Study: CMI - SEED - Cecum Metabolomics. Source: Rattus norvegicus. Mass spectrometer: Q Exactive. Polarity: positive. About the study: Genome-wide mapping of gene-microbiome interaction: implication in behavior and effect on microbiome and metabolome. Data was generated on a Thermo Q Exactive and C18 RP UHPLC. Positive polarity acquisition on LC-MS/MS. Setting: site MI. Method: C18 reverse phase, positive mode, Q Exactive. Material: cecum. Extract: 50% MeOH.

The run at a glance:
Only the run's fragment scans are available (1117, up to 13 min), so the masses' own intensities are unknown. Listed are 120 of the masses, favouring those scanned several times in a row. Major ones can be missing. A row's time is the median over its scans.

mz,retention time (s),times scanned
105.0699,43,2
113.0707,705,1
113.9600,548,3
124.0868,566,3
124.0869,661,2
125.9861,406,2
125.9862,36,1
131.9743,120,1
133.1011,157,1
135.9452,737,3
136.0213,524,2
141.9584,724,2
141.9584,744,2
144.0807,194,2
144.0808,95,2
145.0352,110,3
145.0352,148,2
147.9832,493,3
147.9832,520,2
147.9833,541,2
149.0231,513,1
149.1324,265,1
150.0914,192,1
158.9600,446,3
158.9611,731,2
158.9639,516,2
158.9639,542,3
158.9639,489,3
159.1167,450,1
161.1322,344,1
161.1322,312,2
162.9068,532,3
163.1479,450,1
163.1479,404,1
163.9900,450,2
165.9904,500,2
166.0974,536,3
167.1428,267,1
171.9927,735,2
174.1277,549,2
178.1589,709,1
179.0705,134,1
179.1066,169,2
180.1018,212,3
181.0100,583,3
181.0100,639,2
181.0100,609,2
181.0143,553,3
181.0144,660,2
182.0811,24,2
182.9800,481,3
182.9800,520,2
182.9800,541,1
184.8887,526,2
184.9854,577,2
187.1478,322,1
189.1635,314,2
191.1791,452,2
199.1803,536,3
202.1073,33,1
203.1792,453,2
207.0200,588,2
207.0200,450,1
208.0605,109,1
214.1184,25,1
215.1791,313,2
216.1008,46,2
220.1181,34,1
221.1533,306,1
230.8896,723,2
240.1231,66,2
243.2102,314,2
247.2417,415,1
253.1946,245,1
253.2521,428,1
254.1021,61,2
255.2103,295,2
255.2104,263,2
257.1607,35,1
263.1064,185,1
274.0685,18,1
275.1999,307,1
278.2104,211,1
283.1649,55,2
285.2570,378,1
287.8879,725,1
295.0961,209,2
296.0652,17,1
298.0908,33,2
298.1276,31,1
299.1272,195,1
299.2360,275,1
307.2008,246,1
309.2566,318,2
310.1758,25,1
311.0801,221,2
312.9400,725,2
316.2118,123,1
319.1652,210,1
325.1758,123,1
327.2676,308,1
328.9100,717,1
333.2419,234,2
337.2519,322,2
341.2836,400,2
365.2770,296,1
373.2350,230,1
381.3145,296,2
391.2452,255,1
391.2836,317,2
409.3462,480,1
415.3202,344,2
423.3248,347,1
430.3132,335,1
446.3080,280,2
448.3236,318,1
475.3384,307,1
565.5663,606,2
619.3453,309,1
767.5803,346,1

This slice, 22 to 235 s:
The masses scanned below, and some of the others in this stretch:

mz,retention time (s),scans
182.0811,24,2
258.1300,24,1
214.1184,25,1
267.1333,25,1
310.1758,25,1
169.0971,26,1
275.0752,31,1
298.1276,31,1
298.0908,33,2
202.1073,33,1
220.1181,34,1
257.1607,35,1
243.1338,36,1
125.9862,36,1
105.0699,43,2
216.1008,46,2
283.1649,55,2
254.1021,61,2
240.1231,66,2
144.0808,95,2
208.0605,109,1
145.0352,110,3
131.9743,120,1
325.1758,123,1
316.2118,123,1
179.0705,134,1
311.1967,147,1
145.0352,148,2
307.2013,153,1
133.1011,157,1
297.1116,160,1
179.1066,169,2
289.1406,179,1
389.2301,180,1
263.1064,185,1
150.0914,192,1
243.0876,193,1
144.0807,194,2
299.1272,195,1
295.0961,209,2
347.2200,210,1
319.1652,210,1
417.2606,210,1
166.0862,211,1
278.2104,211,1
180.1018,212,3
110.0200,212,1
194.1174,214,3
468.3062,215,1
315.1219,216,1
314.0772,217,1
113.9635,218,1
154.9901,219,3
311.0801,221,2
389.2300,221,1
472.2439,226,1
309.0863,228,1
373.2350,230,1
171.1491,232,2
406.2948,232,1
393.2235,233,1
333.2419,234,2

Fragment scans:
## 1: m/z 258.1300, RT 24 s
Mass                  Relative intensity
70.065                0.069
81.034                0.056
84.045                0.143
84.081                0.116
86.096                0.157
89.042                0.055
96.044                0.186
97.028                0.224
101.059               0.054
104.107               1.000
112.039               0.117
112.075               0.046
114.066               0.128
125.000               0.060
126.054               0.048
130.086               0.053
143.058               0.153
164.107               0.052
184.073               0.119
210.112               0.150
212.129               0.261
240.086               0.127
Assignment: Small ions: 130.086 C6H12NO2+, 104.107 C5H14NO+, 86.096 C5H12N+, 84.081 C5H10N+, 70.065 C4H8N+. Formula: undetermined. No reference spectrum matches.

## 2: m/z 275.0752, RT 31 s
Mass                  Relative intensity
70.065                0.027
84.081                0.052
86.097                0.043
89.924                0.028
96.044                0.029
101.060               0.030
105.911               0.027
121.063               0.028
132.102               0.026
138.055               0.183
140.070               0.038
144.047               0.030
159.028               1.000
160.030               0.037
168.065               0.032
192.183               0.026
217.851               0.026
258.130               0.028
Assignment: Tentatively Deoxyinosine, O=c1[nH]cnc2c1ncn2C1CC(O)C(CO)O1 or a related isomer (C10H12N4O4, [M+Na]+). Class: Purine nucleosides.
Structure candidates for C10H12N4O4 [M+Na]+, most likely first:
Deoxyinosine, O=c1[nH]cnc2c1ncn2C1CC(O)C(CO)O1: 0.47
something else: 0.53
Annotated peaks:
84.081 = C5H10N+ (C5H2N3NaO4 lost)
138.055 = C7H8NO2+ (C3H4N3NaO2 lost)
159.028 = C5H4N4NaO+ (C5H8O3 lost)

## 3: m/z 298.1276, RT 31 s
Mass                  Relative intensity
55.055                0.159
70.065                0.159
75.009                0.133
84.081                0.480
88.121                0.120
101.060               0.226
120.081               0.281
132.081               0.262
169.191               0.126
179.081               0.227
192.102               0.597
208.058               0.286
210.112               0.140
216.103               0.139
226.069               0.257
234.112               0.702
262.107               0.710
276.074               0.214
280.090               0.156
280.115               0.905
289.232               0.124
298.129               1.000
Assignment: Ion C14H20NO6+, likely [M+H]+ of C14H19NO6; structure open.
Structure candidates for C14H19NO6 [M+H]+, most likely first:
O=C(O)C(Cc1ccccc1)NCC(=O)C(O)C(O)CO: 0.22
O=C(O)C(Cc1ccccc1)NCC1(O)OCC(O)C1O: 0.18
O=CC(NC(Cc1ccccc1)C(=O)O)C(O)C(O)CO (in silico): 0.03
something else: 0.57
Annotated peaks:
55.055 = C4H7+
70.065 = C4H8N+
84.081 = C5H10N+
101.060 = C5H9O2+ (C9H11NO4 lost)
120.081 = C8H10N+ (C6H10O6 lost)
132.081 = C9H10N+ (C5H10O6 lost)
192.102 = C11H14NO2+ (C3H6O4 lost)
210.112 = C11H16NO3+ (C3H4O3 lost)
234.112 = C13H16NO3+ (CH2O2 + H2O lost)
262.107 = C14H16NO4+ (2 H2O lost)
298.129 = precursor

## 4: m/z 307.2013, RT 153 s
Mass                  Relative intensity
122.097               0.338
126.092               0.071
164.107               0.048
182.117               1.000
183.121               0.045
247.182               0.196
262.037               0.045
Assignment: Best ion formula, uncertain: C17H27N2O3+.
Annotated peaks:
122.097 = C8H12N+ (C9H15NO3 lost)
126.092 = C7H12NO+ (C10H15NO2 lost)
164.107 = C10H14NO+ (C7H13NO2 lost)
182.117 = C10H16NO2+ (C7H11NO lost)

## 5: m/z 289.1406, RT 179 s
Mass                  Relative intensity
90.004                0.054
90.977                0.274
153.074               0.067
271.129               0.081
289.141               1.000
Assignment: Best ion formula, uncertain: C15H22NaO4+.

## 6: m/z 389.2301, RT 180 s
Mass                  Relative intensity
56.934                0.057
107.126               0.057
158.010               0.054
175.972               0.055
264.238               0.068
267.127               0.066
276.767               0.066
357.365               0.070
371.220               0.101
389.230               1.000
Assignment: Best ion formula, uncertain: C21H34NaO5+.

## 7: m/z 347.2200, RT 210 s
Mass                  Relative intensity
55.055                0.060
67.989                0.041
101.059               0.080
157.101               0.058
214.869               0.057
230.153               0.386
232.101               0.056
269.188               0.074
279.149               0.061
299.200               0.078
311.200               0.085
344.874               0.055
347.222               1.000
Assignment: Best ion formula, uncertain: C21H31O4+.

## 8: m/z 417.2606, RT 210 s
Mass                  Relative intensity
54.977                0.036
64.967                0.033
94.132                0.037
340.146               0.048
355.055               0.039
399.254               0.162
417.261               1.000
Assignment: Best ion formula, uncertain: C23H38NaO5+. A better scan would help confirm this.

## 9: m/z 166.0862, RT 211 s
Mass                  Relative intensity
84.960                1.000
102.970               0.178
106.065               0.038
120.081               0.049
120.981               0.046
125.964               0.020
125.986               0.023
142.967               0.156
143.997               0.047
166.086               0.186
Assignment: Composition C9H12NO2+; not identified further. Some main peaks are unassigned, so the spectrum may be mixed.

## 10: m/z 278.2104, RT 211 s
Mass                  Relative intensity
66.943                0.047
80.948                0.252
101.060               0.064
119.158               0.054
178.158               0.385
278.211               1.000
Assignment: Best ion formula, uncertain: C17H28NO2+. A better scan would help confirm this.
Annotated peaks:
101.060 = C5H9O2+ (C12H19N lost)
178.158 = C12H20N+ (C5H8O2 lost)
278.211 = precursor

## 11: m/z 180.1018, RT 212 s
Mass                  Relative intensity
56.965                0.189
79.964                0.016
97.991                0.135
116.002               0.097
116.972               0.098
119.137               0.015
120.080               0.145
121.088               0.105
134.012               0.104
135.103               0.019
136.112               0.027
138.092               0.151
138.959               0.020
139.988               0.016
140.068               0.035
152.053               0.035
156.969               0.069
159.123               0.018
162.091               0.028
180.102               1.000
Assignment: Composition C10H14NO2+; not identified further.

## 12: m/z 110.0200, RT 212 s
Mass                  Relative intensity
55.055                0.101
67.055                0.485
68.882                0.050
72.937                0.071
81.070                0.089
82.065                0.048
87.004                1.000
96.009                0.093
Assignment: Likely inorganic or metal-containing ion. A better scan would help confirm this.

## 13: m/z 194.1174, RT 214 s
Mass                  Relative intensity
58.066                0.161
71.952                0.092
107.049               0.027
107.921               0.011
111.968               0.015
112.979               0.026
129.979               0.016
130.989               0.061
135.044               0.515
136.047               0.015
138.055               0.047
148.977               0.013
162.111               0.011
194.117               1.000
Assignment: Ion C11H16NO2+, likely [M]+ of C11H16NO2; structure open.
Structure candidates for C11H16NO2 [M]+, most likely first:
(4-carboxyphenyl)methyl-trimethylazanium, C[N+](C)(C)Cc1ccc(C(=O)O)cc1: 0.48
(3-carboxyphenyl)methyl-trimethylazanium, C[N+](C)(C)Cc1cccc(C(=O)O)c1: 0.03
something else: 0.49
Annotated peaks:
58.066 = C3H8N+ (C8H8O2 lost)
107.049 = C7H7O+ (C4H9NO lost)
135.044 = C8H7O2+ (C3H9N lost)
138.055 = C7H8NO2+ (C4H8 lost)
194.117 = precursor

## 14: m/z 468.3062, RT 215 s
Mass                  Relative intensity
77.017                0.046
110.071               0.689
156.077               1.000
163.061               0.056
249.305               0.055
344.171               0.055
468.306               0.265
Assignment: Best ion formula, uncertain: C24H42N3O6+.
Annotated peaks:
110.071 = C5H8N3+
156.077 = C6H10N3O2+
468.306 = precursor

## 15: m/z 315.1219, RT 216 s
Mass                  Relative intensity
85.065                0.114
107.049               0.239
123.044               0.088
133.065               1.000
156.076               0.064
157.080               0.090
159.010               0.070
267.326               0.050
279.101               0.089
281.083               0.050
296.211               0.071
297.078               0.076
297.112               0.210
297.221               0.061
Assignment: Ion C18H19O5+, likely [M+H]+ of C18H18O5; structure open.
Structure candidates for C18H18O5 [M+H]+, most likely first:
5-Hydroxyenterolactone, O=C1OCC(Cc2cccc(O)c2)C1Cc1cc(O)cc(O)c1: 0.18
4'-Hydroxyenterolactone, O=C1OCC(Cc2ccc(O)c(O)c2)C1Cc1cccc(O)c1: 0.10
6-Hydroxyenterolactone, O=C1OCC(Cc2cccc(O)c2)C1Cc1cc(O)ccc1O: 0.07
4-Hydroxyenterolactone, O=C1OCC(Cc2cccc(O)c2)C1Cc1ccc(O)c(O)c1: 0.05
2-Hydroxyenterolactone, O=C1OCC(Cc2cccc(O)c2)C1Cc1cccc(O)c1O: 0.04
something else: 0.56
Annotated peaks:
85.065 = C5H9O+
107.049 = C7H7O+
123.044 = C7H7O2+ (C11H12O3 lost)
133.065 = C9H9O+ (C9H10O4 lost)
279.101 = C18H15O3+ (2 H2O lost)
297.112 = C18H17O4+ (H2O lost)

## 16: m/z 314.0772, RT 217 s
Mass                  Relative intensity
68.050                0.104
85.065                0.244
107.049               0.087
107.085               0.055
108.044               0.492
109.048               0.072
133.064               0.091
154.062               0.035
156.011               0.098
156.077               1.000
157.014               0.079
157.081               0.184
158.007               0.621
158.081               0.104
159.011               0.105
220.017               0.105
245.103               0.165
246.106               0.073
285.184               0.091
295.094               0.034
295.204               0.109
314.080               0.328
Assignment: Small ions: 158.081 C7H12NO3+, 156.077 C6H10N3O2+, 108.044 C6H6NO+, 107.085 C8H11+, 107.049 C7H7O+, 85.065 C5H9O+, 68.050 C4H6N+. Formula: undetermined. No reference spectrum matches.

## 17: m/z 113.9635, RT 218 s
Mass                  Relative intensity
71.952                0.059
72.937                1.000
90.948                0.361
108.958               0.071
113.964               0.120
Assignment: Reads as iron adduct ion (FeC2H4NO+).

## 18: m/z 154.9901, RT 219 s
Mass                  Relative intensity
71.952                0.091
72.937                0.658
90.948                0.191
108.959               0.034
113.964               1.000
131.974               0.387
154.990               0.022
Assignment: Likely inorganic or metal-containing ion.

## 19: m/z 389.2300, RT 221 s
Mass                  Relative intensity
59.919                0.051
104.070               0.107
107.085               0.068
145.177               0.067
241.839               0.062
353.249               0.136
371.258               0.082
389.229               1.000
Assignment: Best ion formula, uncertain: C21H34NaO5+. A better scan would help confirm this.

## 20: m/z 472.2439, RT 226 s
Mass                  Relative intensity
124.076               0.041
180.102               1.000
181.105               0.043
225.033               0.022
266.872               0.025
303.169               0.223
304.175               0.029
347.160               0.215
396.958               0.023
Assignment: Best ion formula, uncertain: C25H34N3O6+. Another ion of the same compound would help confirm this.
Annotated peaks:
124.076 = C7H10NO+
180.102 = C10H14NO2+
303.169 = C17H23N2O3+ (C8H11NO3 lost)
347.160 = C18H23N2O5+ (C7H11NO lost)

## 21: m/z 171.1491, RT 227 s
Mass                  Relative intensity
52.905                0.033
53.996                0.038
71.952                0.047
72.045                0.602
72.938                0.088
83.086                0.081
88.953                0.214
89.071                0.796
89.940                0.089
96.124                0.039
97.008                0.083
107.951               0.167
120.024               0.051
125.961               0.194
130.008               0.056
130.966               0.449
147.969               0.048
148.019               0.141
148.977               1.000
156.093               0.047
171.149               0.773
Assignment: Best ion formula, uncertain: C9H19N2O+.

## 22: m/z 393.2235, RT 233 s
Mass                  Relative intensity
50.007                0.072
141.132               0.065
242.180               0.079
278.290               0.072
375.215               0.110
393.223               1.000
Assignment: Best ion formula, uncertain: C20H34NaO6+.

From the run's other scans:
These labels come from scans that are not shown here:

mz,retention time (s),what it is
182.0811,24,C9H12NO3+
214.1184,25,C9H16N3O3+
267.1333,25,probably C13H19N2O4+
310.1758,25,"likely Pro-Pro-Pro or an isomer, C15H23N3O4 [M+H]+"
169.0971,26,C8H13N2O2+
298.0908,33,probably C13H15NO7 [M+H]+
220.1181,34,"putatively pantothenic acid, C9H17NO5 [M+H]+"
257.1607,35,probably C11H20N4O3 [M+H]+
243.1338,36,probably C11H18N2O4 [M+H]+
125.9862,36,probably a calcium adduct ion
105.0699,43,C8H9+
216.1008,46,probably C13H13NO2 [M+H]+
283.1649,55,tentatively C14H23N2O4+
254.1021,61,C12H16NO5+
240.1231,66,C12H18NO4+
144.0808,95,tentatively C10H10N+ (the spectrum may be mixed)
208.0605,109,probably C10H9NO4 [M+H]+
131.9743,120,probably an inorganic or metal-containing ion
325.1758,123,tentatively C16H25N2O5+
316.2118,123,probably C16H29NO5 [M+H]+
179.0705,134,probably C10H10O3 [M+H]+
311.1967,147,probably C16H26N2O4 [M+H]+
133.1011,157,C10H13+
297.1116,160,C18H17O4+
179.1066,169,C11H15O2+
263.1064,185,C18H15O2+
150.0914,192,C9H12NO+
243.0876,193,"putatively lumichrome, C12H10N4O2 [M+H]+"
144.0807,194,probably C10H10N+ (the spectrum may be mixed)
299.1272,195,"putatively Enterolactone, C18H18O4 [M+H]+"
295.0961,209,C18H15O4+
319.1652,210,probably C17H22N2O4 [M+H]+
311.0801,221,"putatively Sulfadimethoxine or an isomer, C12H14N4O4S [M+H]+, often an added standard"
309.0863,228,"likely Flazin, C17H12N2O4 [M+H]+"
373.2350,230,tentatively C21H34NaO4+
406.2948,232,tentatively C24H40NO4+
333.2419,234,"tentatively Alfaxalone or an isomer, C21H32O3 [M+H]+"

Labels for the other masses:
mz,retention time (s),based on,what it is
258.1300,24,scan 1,no label
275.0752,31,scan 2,"tentatively Deoxyinosine or an isomer, C10H12N4O4 [M+Na]+"
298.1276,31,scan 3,probably C14H19NO6 [M+H]+
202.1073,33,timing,probably [M+H-H2O]+ of the molecule that gives 220.1181 (putatively pantothenic acid)
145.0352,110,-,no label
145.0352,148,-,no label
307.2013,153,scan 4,tentatively C17H27N2O3+
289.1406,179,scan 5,tentatively C15H22NaO4+
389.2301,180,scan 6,tentatively C21H34NaO5+
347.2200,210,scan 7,tentatively C21H31O4+
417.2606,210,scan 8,tentatively C23H38NaO5+
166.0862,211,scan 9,probably C9H12NO2+ (the spectrum may be mixed)
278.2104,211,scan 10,tentatively C17H28NO2+
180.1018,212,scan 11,probably C10H14NO2+
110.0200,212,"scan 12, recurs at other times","probably an inorganic or metal-containing ion (perhaps background, or a peak's tail)"
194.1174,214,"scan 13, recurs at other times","probably C11H16NO2 [M]+ (perhaps background, or a peak's tail)"
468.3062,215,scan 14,tentatively C24H42N3O6+
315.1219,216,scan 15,probably C18H18O5 [M+H]+
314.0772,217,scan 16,no label
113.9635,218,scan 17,probably an iron adduct ion
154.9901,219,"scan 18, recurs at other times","probably an inorganic or metal-containing ion (perhaps background, or a peak's tail)"
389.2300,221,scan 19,tentatively C21H34NaO5+
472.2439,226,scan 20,tentatively C25H34N3O6+
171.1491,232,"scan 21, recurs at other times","tentatively C9H19N2O+ (perhaps background, or a peak's tail)"
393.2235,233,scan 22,tentatively C20H34NaO6+

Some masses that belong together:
- At 34 s, 2 masses probably come from one molecule, putatively pantothenic acid (C9H17NO5): 220.1181 [M+H]+ and 202.1073 [M+H-H2O]+.